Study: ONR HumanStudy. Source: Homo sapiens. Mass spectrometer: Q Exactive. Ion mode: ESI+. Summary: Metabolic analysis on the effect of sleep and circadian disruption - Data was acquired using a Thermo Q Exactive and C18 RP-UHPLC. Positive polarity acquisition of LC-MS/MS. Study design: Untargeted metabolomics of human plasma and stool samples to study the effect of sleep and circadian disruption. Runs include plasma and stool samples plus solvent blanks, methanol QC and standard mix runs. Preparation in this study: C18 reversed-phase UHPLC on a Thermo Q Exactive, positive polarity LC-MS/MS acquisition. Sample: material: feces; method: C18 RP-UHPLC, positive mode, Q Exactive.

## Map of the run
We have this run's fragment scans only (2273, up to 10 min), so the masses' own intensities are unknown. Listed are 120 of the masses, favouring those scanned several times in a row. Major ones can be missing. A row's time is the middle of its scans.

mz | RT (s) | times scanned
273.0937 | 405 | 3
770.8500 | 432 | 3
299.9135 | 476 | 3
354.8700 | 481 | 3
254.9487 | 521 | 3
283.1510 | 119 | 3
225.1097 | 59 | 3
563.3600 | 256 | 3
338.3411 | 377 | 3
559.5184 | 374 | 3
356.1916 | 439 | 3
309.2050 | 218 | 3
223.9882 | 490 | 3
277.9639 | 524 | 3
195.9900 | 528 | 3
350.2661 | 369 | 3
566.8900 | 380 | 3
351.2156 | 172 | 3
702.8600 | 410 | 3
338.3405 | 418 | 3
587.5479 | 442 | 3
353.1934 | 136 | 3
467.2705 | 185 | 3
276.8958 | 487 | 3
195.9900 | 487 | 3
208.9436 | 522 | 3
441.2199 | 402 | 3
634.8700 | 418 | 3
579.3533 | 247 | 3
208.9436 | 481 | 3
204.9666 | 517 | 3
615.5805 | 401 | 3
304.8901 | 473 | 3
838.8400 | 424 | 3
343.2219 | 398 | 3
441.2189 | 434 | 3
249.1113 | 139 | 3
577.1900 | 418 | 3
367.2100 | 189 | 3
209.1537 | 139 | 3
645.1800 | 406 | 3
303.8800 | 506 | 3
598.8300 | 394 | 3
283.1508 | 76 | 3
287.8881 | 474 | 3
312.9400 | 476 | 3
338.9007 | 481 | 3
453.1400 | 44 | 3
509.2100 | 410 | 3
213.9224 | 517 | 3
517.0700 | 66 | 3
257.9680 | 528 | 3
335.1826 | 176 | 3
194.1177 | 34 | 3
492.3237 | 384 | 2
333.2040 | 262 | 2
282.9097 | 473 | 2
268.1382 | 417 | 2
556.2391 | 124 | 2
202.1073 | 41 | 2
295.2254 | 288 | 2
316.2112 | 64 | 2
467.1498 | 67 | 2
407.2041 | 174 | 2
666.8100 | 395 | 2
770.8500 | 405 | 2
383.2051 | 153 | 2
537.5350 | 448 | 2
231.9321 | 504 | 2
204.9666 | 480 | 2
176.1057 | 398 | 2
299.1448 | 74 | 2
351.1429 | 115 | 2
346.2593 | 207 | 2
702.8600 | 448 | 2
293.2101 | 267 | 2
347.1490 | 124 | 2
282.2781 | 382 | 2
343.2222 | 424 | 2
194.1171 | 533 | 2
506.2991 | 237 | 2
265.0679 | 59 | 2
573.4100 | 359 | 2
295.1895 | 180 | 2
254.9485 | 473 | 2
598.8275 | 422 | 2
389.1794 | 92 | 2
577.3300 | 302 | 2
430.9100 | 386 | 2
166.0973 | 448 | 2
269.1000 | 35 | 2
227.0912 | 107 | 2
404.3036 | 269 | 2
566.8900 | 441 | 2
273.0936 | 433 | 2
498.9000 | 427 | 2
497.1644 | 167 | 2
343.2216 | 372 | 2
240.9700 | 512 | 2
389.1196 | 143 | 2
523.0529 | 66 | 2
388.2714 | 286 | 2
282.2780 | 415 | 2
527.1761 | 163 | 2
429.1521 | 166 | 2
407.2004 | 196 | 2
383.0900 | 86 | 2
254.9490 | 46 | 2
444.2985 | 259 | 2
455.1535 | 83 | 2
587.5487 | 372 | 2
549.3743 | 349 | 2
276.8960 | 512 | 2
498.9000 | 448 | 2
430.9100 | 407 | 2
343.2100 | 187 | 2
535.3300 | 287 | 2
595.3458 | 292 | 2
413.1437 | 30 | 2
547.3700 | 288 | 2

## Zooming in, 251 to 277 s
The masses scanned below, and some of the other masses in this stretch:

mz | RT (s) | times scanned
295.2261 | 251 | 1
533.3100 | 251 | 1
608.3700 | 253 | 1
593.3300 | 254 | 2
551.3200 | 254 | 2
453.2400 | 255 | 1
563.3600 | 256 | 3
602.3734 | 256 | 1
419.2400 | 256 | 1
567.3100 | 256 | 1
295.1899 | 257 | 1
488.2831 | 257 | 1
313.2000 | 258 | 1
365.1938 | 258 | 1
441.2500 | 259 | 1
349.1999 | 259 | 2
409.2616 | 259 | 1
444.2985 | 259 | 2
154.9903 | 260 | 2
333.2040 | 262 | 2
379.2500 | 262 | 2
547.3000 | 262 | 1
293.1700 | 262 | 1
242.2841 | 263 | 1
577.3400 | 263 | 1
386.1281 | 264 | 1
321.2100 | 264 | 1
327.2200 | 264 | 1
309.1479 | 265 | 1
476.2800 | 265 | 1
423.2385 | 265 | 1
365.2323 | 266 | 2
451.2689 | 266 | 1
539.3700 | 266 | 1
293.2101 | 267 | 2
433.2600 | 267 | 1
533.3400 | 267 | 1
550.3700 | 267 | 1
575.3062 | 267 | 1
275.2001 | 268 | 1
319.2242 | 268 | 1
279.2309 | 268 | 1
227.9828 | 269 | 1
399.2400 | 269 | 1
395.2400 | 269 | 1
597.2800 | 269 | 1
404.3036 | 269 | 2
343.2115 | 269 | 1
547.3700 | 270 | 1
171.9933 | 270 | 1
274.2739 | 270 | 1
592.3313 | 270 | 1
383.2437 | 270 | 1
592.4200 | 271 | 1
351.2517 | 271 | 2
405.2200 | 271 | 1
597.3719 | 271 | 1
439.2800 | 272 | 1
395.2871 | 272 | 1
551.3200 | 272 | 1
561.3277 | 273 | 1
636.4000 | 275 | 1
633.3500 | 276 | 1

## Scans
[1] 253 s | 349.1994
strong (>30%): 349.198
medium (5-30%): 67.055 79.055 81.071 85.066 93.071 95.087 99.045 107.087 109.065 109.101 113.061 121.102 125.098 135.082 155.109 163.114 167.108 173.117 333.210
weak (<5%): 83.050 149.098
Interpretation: Tentative composition C20H29O5+.
Peak assignments: 349.198 = C20H29O5+ (precursor) | 173.117 = C9H17O3+ (loss of C11H12O2) | 149.098 = C10H13O+ | 121.102 = C9H13+ | 113.061 = C6H9O2+ | 109.101 = C8H13+ | 109.065 = C7H9O+ | 107.087 = C8H11+ | 99.045 = C5H7O2+ | 95.087 = C7H11+ | 93.071 = C7H9+ | 85.066 = C5H9O+ | 83.050 = C5H7O+ | 81.071 = C6H9+ | 79.055 = C6H7+ | 67.055 = C5H7+

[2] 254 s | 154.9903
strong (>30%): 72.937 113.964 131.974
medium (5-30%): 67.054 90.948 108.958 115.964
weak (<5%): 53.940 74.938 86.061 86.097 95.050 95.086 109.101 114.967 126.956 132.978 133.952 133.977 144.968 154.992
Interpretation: Likely inorganic or metal-containing ion.

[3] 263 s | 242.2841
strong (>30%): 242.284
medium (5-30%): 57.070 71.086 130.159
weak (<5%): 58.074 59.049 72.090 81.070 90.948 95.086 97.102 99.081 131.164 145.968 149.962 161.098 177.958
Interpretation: Composition C16H36N+; not identified further. Likely class: Organonitrogen compounds.
Peak assignments: 242.284 = C16H36N+ (precursor) | 130.159 = C8H20N+ (loss of C8H16) | 71.086 = C5H11+ (loss of C11H25N) | 57.070 = C4H9+ (loss of C12H27N)

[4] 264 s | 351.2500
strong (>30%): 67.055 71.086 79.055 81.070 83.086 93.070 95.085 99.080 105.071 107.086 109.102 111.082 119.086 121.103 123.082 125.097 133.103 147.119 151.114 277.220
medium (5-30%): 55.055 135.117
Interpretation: Tentative composition C21H35O4+.
Peak assignments: 135.117 = C10H15+ | 133.103 = C10H13+ | 123.082 = C8H11O+ | 121.103 = C9H13+ | 119.086 = C9H11+ | 111.082 = C7H11O+ | 109.102 = C8H13+ | 107.086 = C8H11+ | 105.071 = C8H9+ | 99.080 = C6H11O+ | 95.085 = C7H11+ | 93.070 = C7H9+ | 83.086 = C6H11+ | 81.070 = C6H9+ | 79.055 = C6H7+ | 71.086 = C5H11+ | 67.055 = C5H7+ | 55.055 = C4H7+

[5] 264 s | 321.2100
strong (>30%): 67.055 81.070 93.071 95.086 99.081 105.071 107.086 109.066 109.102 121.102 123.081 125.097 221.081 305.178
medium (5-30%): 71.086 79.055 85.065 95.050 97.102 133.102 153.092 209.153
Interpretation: Low-mass fragments fit 133.102 C10H13+, 121.102 C9H13+, 109.102 C8H13+, 109.066 C7H9O+, 107.086 C8H11+, 105.071 C8H9+, 97.102 C7H13+, 95.086 C7H11+, 93.071 C7H9+, 81.070 C6H9+, 79.055 C6H7+, 71.086 C5H11+, 67.055 C5H7+. Formula: undetermined. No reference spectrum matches.

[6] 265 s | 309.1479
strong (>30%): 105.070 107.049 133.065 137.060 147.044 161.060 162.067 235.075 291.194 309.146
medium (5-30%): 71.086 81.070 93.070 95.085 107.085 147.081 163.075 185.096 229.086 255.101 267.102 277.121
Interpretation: Composition C20H21O3+; not identified further.
Peak assignments: 309.146 = C20H21O3+ (precursor) | 277.121 = C19H17O2+ (loss of CH4O) | 267.102 = C17H15O3+ (loss of C3H6) | 255.101 = C16H15O3+ (loss of C4H6) | 235.075 = C16H11O2+ (loss of C4H10O) | 229.086 = C14H13O3+ (loss of C6H8) | 185.096 = C13H13O+ (loss of C7H8O2) | 163.075 = C10H11O2+ (loss of C10H10O) | 161.060 = C10H9O2+ (loss of C10H12O) | 147.081 = C10H11O+ (loss of C10H10O2) | 147.044 = C9H7O2+ (loss of C11H14O) | 137.060 = C8H9O2+ (loss of C12H12O) | 133.065 = C9H9O+ (loss of C11H12O2) | 107.085 = C8H11+ | 107.049 = C7H7O+ | 105.070 = C8H9+ | 95.085 = C7H11+ | 93.070 = C7H9+ | 81.070 = C6H9+ | 71.086 = C5H11+

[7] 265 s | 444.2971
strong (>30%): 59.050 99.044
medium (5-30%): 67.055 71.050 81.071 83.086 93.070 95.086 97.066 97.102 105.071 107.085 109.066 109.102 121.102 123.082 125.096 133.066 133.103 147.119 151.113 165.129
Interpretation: C23H42NO7+; most likely C23H38O7 as [M+NH4]+. No structure assigned.
Peak assignments: 133.103 = C10H13+ | 133.066 = C9H9O+ | 121.102 = C9H13+ | 109.102 = C8H13+ | 109.066 = C7H9O+ | 107.085 = C8H11+ | 105.071 = C8H9+ | 99.044 = C5H7O2+ | 97.102 = C7H13+ | 97.066 = C6H9O+ | 95.086 = C7H11+ | 93.070 = C7H9+ | 83.086 = C6H11+ | 81.071 = C6H9+ | 71.050 = C4H7O+ | 67.055 = C5H7+ | 59.050 = C3H7O+

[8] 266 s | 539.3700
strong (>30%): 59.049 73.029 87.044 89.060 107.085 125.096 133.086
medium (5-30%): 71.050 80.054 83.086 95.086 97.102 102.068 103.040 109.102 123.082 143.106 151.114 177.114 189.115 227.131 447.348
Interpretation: Low-mass fragments fit 123.082 C8H11O+, 109.102 C8H13+, 107.085 C8H11+, 97.102 C7H13+, 95.086 C7H11+, 89.060 C4H9O2+, 87.044 C4H7O2+, 83.086 C6H11+, 73.029 C3H5O2+, 59.049 C3H7O+. Often a marker: 89.060 (polyethylene glycol unit); isomers are possible. Formula: undetermined. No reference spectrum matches.

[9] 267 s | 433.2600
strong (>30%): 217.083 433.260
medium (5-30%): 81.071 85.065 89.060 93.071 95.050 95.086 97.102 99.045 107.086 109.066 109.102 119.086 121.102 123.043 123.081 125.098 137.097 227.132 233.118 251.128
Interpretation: Low-mass fragments fit 137.097 C9H13O+, 121.102 C9H13+, 119.086 C9H11+, 109.102 C8H13+, 109.066 C7H9O+, 107.086 C8H11+, 97.102 C7H13+, 95.086 C7H11+, 93.071 C7H9+, 89.060 C4H9O2+, 81.071 C6H9+. Formula: undetermined. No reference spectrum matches.

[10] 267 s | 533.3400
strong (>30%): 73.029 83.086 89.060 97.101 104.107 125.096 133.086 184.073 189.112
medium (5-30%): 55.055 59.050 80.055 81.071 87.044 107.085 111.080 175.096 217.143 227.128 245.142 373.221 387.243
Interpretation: Low-mass fragments fit 107.085 C8H11+, 104.107 C5H14NO+, 97.101 C7H13+, 89.060 C4H9O2+, 87.044 C4H7O2+, 83.086 C6H11+, 81.071 C6H9+, 73.029 C3H5O2+, 59.050 C3H7O+, 55.055 C4H7+. Often a marker: 104.107 (choline), 89.060 (polyethylene glycol unit); isomers are possible. Formula: undetermined. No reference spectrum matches.

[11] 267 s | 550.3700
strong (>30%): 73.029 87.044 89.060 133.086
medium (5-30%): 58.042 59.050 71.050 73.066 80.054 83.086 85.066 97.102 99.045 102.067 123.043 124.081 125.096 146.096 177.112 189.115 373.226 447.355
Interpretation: Low-mass fragments fit 99.045 C5H7O2+, 97.102 C7H13+, 89.060 C4H9O2+, 87.044 C4H7O2+, 83.086 C6H11+, 73.029 C3H5O2+, 59.050 C3H7O+. Often a marker: 89.060 (polyethylene glycol unit); isomers are possible. Ranked ion formulas (unconfirmed): C31H52NO7+ 0.19. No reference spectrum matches.

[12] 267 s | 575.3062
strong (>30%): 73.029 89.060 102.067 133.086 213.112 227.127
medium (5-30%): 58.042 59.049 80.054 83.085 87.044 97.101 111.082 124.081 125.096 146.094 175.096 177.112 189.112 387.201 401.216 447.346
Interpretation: Tentative composition C28H47O12+.
Peak assignments: 401.216 = C20H33O8+ (loss of C8H14O4) | 387.201 = C19H31O8+ (loss of C9H16O4) | 227.127 = C12H19O4+ | 213.112 = C11H17O4+ | 189.112 = C9H17O4+ | 177.112 = C8H17O4+ | 175.096 = C8H15O4+ | 133.086 = C6H13O3+ | 111.082 = C7H11O+ | 97.101 = C7H13+ | 89.060 = C4H9O2+ | 87.044 = C4H7O2+ | 83.085 = C6H11+ | 73.029 = C3H5O2+ | 59.049 = C3H7O+

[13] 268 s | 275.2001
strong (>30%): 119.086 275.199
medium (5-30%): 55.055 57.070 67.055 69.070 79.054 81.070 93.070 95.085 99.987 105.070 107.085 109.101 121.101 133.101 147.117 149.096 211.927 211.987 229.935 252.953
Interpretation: Low-mass fragments fit 133.101 C10H13+, 121.101 C9H13+, 119.086 C9H11+, 107.085 C8H11+, 105.070 C8H9+, 81.070 C6H9+, 79.054 C6H7+, 69.070 C5H9+, 67.055 C5H7+, 57.070 C4H9+, 55.055 C4H7+. Formula: undetermined. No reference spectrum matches.

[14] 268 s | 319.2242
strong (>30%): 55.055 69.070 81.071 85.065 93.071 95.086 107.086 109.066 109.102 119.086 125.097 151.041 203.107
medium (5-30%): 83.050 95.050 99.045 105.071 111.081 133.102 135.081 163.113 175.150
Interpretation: Tentative composition C20H31O3+.
Peak assignments: 203.107 = C13H15O2+ (loss of C7H16O) | 175.150 = C13H19+ (loss of C7H12O3) | 135.081 = C9H11O+ (loss of C11H20O2) | 133.102 = C10H13+ (loss of C10H18O3) | 119.086 = C9H11+ | 111.081 = C7H11O+ | 109.102 = C8H13+ | 109.066 = C7H9O+ | 107.086 = C8H11+ | 105.071 = C8H9+ | 99.045 = C5H7O2+ | 95.086 = C7H11+ | 95.050 = C6H7O+ | 93.071 = C7H9+ | 85.065 = C5H9O+ | 83.050 = C5H7O+ | 81.071 = C6H9+ | 69.070 = C5H9+ | 55.055 = C4H7+

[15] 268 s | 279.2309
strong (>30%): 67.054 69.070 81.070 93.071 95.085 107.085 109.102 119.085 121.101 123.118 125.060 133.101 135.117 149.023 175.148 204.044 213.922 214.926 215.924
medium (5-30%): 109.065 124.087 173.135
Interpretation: Composition C18H31O2+; not identified further.
Peak assignments: 175.148 = C13H19+ (loss of C5H12O2) | 135.117 = C10H15+ (loss of C8H16O2) | 133.101 = C10H13+ (loss of C8H18O2) | 125.060 = C7H9O2+ (loss of C11H22) | 123.118 = C9H15+ (loss of C9H16O2) | 121.101 = C9H13+ (loss of C9H18O2) | 119.085 = C9H11+ (loss of C9H20O2) | 109.102 = C8H13+ (loss of C10H18O2) | 109.065 = C7H9O+ (loss of C11H22O) | 107.085 = C8H11+ (loss of C10H20O2) | 95.085 = C7H11+ (loss of C11H20O2) | 93.071 = C7H9+ (loss of C11H22O2) | 81.070 = C6H9+ (loss of C12H22O2) | 69.070 = C5H9+ | 67.054 = C5H7+

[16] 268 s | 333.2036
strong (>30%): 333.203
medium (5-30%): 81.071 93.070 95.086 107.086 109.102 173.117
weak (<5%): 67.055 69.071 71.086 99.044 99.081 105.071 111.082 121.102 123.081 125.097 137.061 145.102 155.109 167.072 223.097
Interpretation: Tentative composition C18H30NaO4+. Another ion of the same compound would help confirm this.
Peak assignments: 333.203 = C18H30NaO4+ (precursor) | 173.117 = C9H17O3+ (loss of C9H13NaO) | 145.102 = C11H13+ | 137.061 = C8H9O2+ (loss of C10H21NaO2) | 123.081 = C8H11O+ | 121.102 = C9H13+ | 111.082 = C7H11O+ | 109.102 = C8H13+ | 107.086 = C8H11+ | 105.071 = C8H9+ | 99.081 = C6H11O+ | 99.044 = C5H7O2+ | 95.086 = C7H11+ | 93.070 = C7H9+ | 81.071 = C6H9+ | 71.086 = C5H11+ | 69.071 = C5H9+ | 67.055 = C5H7+

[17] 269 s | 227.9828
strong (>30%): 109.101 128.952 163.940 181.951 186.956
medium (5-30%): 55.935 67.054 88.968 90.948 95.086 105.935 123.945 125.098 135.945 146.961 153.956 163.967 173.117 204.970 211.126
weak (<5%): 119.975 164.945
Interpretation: Likely inorganic or metal-containing ion.

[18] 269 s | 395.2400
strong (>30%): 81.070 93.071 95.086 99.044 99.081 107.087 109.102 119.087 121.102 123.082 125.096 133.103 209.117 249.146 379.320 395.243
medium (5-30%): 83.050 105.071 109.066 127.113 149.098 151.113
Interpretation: Tentative composition C22H35O6+. A better scan would help confirm this.
Peak assignments: 395.243 = C22H35O6+ (precursor) | 249.146 = C15H21O3+ (loss of C7H14O3) | 209.117 = C12H17O3+ (loss of C10H18O3) | 151.113 = C10H15O+ | 127.113 = C8H15O+ | 123.082 = C8H11O+ | 121.102 = C9H13+ | 119.087 = C9H11+ | 109.102 = C8H13+ | 109.066 = C7H9O+ | 107.087 = C8H11+ | 105.071 = C8H9+ | 99.081 = C6H11O+ | 99.044 = C5H7O2+ | 95.086 = C7H11+ | 93.071 = C7H9+ | 83.050 = C5H7O+ | 81.070 = C6H9+

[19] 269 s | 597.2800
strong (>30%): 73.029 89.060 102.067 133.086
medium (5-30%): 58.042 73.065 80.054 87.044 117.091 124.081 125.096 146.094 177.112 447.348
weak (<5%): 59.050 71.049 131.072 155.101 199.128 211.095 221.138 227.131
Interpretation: Low-mass fragments fit 89.060 C4H9O2+, 87.044 C4H7O2+, 73.029 C3H5O2+. Often a marker: 89.060 (polyethylene glycol unit); isomers are possible. Formula: undetermined. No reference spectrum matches.

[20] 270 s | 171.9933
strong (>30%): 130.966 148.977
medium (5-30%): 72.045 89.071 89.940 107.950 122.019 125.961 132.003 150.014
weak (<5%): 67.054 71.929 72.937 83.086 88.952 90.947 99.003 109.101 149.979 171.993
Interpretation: Likely inorganic or metal-containing ion.

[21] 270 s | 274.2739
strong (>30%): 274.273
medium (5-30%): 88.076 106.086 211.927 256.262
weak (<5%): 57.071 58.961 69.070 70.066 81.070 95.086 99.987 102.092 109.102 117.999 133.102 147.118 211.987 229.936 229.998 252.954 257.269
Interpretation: Composition C16H36NO2+; not identified further.
Peak assignments: 274.273 = C16H36NO2+ (precursor) | 256.262 = C16H34NO+ (loss of H2O) | 109.102 = C8H13+ | 95.086 = C7H11+ | 81.070 = C6H9+ | 69.070 = C5H9+ | 57.071 = C4H9+

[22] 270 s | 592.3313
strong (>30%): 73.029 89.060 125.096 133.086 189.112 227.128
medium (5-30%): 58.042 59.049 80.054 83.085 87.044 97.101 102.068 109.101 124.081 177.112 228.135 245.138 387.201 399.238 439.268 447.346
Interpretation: Tentative composition C28H50NO12+.
Peak assignments: 439.268 = C24H39O7+ (loss of C4H11NO5) | 399.238 = C21H35O7+ (loss of C7H15NO5) | 387.201 = C19H31O8+ | 245.138 = C12H21O5+ | 227.128 = C12H19O4+ | 189.112 = C9H17O4+ | 177.112 = C8H17O4+ | 133.086 = C6H13O3+ | 109.101 = C8H13+ | 97.101 = C7H13+ | 89.060 = C4H9O2+ | 87.044 = C4H7O2+ | 83.085 = C6H11+ | 73.029 = C3H5O2+ | 59.049 = C3H7O+

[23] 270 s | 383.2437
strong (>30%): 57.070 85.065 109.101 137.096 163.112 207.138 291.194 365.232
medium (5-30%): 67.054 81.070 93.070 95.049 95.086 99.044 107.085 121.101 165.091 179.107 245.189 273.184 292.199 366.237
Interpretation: A weak lead: MG 18:4;O2, C21H34O6, [M+H]+.
Peak assignments: 365.232 = C21H33O5+ (loss of H2O) | 291.194 = C18H27O3+ (loss of C3H8O3) | 273.184 = C18H25O2+ | 245.189 = C17H25O+ (loss of C4H10O5) | 207.138 = C13H19O2+ (loss of C8H16O4) | 179.107 = C11H15O2+ | 165.091 = C10H13O2+ | 163.112 = C11H15O+ | 137.096 = C9H13O+ | 121.101 = C9H13+ | 109.101 = C8H13+ | 107.085 = C8H11+ | 99.044 = C5H7O2+ | 95.086 = C7H11+ | 95.049 = C6H7O+ | 93.070 = C7H9+ | 85.065 = C5H9O+ | 81.070 = C6H9+ | 67.054 = C5H7+ | 57.070 = C4H9+

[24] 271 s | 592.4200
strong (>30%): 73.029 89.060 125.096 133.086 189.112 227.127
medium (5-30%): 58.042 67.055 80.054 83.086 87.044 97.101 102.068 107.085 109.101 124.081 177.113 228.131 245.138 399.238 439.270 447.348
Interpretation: Low-mass fragments fit 109.101 C8H13+, 97.101 C7H13+, 89.060 C4H9O2+, 87.044 C4H7O2+, 83.086 C6H11+, 73.029 C3H5O2+, 67.055 C5H7+. Often a marker: 89.060 (polyethylene glycol unit); isomers are possible. Ranked ion formulas (unconfirmed): C34H58NO7+ 0.41. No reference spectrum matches.

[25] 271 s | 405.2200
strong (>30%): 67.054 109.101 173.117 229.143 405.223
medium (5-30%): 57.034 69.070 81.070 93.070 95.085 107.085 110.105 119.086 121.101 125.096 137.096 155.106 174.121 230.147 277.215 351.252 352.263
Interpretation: Tentative composition C21H34NaO6+. Another ion of the same compound would help confirm this.
Peak assignments: 405.223 = C21H34NaO6+ (precursor) | 173.117 = C9H17O3+ | 155.106 = C9H15O2+ | 137.096 = C9H13O+ | 121.101 = C9H13+ | 119.086 = C9H11+ | 109.101 = C8H13+ | 107.085 = C8H11+ | 95.085 = C7H11+ | 93.070 = C7H9+ | 81.070 = C6H9+ | 69.070 = C5H9+ | 67.054 = C5H7+ | 57.034 = C3H5O+

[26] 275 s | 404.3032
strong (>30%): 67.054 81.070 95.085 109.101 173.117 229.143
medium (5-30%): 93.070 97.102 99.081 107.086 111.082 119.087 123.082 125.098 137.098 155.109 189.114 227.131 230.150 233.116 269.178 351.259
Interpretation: Composition C21H42NO6+; not identified further.
Peak assignments: 229.143 = C12H21O4+ (loss of C9H21NO2) | 173.117 = C9H17O3+ | 119.087 = C9H11+ | 111.082 = C7H11O+ | 109.101 = C8H13+ | 107.086 = C8H11+ | 99.081 = C6H11O+ | 97.102 = C7H13+ | 95.085 = C7H11+ | 93.070 = C7H9+ | 81.070 = C6H9+ | 67.054 = C5H7+

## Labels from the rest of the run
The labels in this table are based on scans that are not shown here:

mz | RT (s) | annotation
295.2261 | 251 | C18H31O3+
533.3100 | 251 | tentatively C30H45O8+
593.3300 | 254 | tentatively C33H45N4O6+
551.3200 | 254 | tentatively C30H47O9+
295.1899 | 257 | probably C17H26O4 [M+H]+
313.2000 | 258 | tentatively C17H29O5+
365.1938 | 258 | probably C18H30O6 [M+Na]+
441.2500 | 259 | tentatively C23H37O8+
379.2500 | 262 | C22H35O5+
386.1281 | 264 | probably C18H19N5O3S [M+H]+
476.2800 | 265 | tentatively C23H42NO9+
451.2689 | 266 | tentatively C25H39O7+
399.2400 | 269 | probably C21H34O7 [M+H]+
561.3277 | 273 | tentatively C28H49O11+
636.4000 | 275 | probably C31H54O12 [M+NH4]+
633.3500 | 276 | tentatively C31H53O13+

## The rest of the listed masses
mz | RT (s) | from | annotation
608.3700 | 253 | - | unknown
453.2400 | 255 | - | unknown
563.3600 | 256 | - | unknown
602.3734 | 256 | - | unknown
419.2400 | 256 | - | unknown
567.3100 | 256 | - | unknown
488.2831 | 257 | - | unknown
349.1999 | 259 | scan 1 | tentatively C20H29O5+
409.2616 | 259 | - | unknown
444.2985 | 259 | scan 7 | probably C23H38O7 [M+NH4]+
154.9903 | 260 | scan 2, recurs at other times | probably an inorganic or metal-containing ion (perhaps background, or a peak's tail)
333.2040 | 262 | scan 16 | tentatively C18H30NaO4+
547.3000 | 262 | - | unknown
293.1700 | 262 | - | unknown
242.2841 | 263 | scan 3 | C16H36N+
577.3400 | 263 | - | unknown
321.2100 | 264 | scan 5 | unknown
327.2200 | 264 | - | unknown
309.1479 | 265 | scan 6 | C20H21O3+
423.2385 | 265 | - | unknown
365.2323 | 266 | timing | probably [M+H-H2O]+ of the molecule that gives 383.2437 (tentatively MG 18:4;O2)
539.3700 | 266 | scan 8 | unknown
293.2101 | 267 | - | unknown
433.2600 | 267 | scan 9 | unknown
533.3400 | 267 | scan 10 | unknown
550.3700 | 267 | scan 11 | unknown
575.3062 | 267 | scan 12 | tentatively C28H47O12+
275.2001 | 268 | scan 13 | unknown
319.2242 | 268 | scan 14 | tentatively C20H31O3+
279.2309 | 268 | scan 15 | C18H31O2+
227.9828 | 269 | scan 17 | probably an inorganic or metal-containing ion
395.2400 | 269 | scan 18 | tentatively C22H35O6+
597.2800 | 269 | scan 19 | unknown
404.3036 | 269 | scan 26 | C21H42NO6+
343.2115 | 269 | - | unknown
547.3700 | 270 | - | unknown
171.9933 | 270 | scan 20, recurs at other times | probably an inorganic or metal-containing ion (perhaps background, or a peak's tail)
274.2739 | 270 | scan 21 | C16H36NO2+
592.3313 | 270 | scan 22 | tentatively C28H50NO12+
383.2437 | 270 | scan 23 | tentatively MG 18:4;O2, C21H34O6 [M+H]+
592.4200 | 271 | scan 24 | unknown
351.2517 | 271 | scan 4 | tentatively C21H35O4+
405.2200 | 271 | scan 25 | tentatively C21H34NaO6+
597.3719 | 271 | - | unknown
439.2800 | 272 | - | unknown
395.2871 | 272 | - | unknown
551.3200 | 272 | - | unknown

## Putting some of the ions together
- At 270 s, 2 masses probably come from one molecule, tentatively MG 18:4;O2 (C21H34O6): 383.2437 [M+H]+ and 365.2323 [M+H-H2O]+.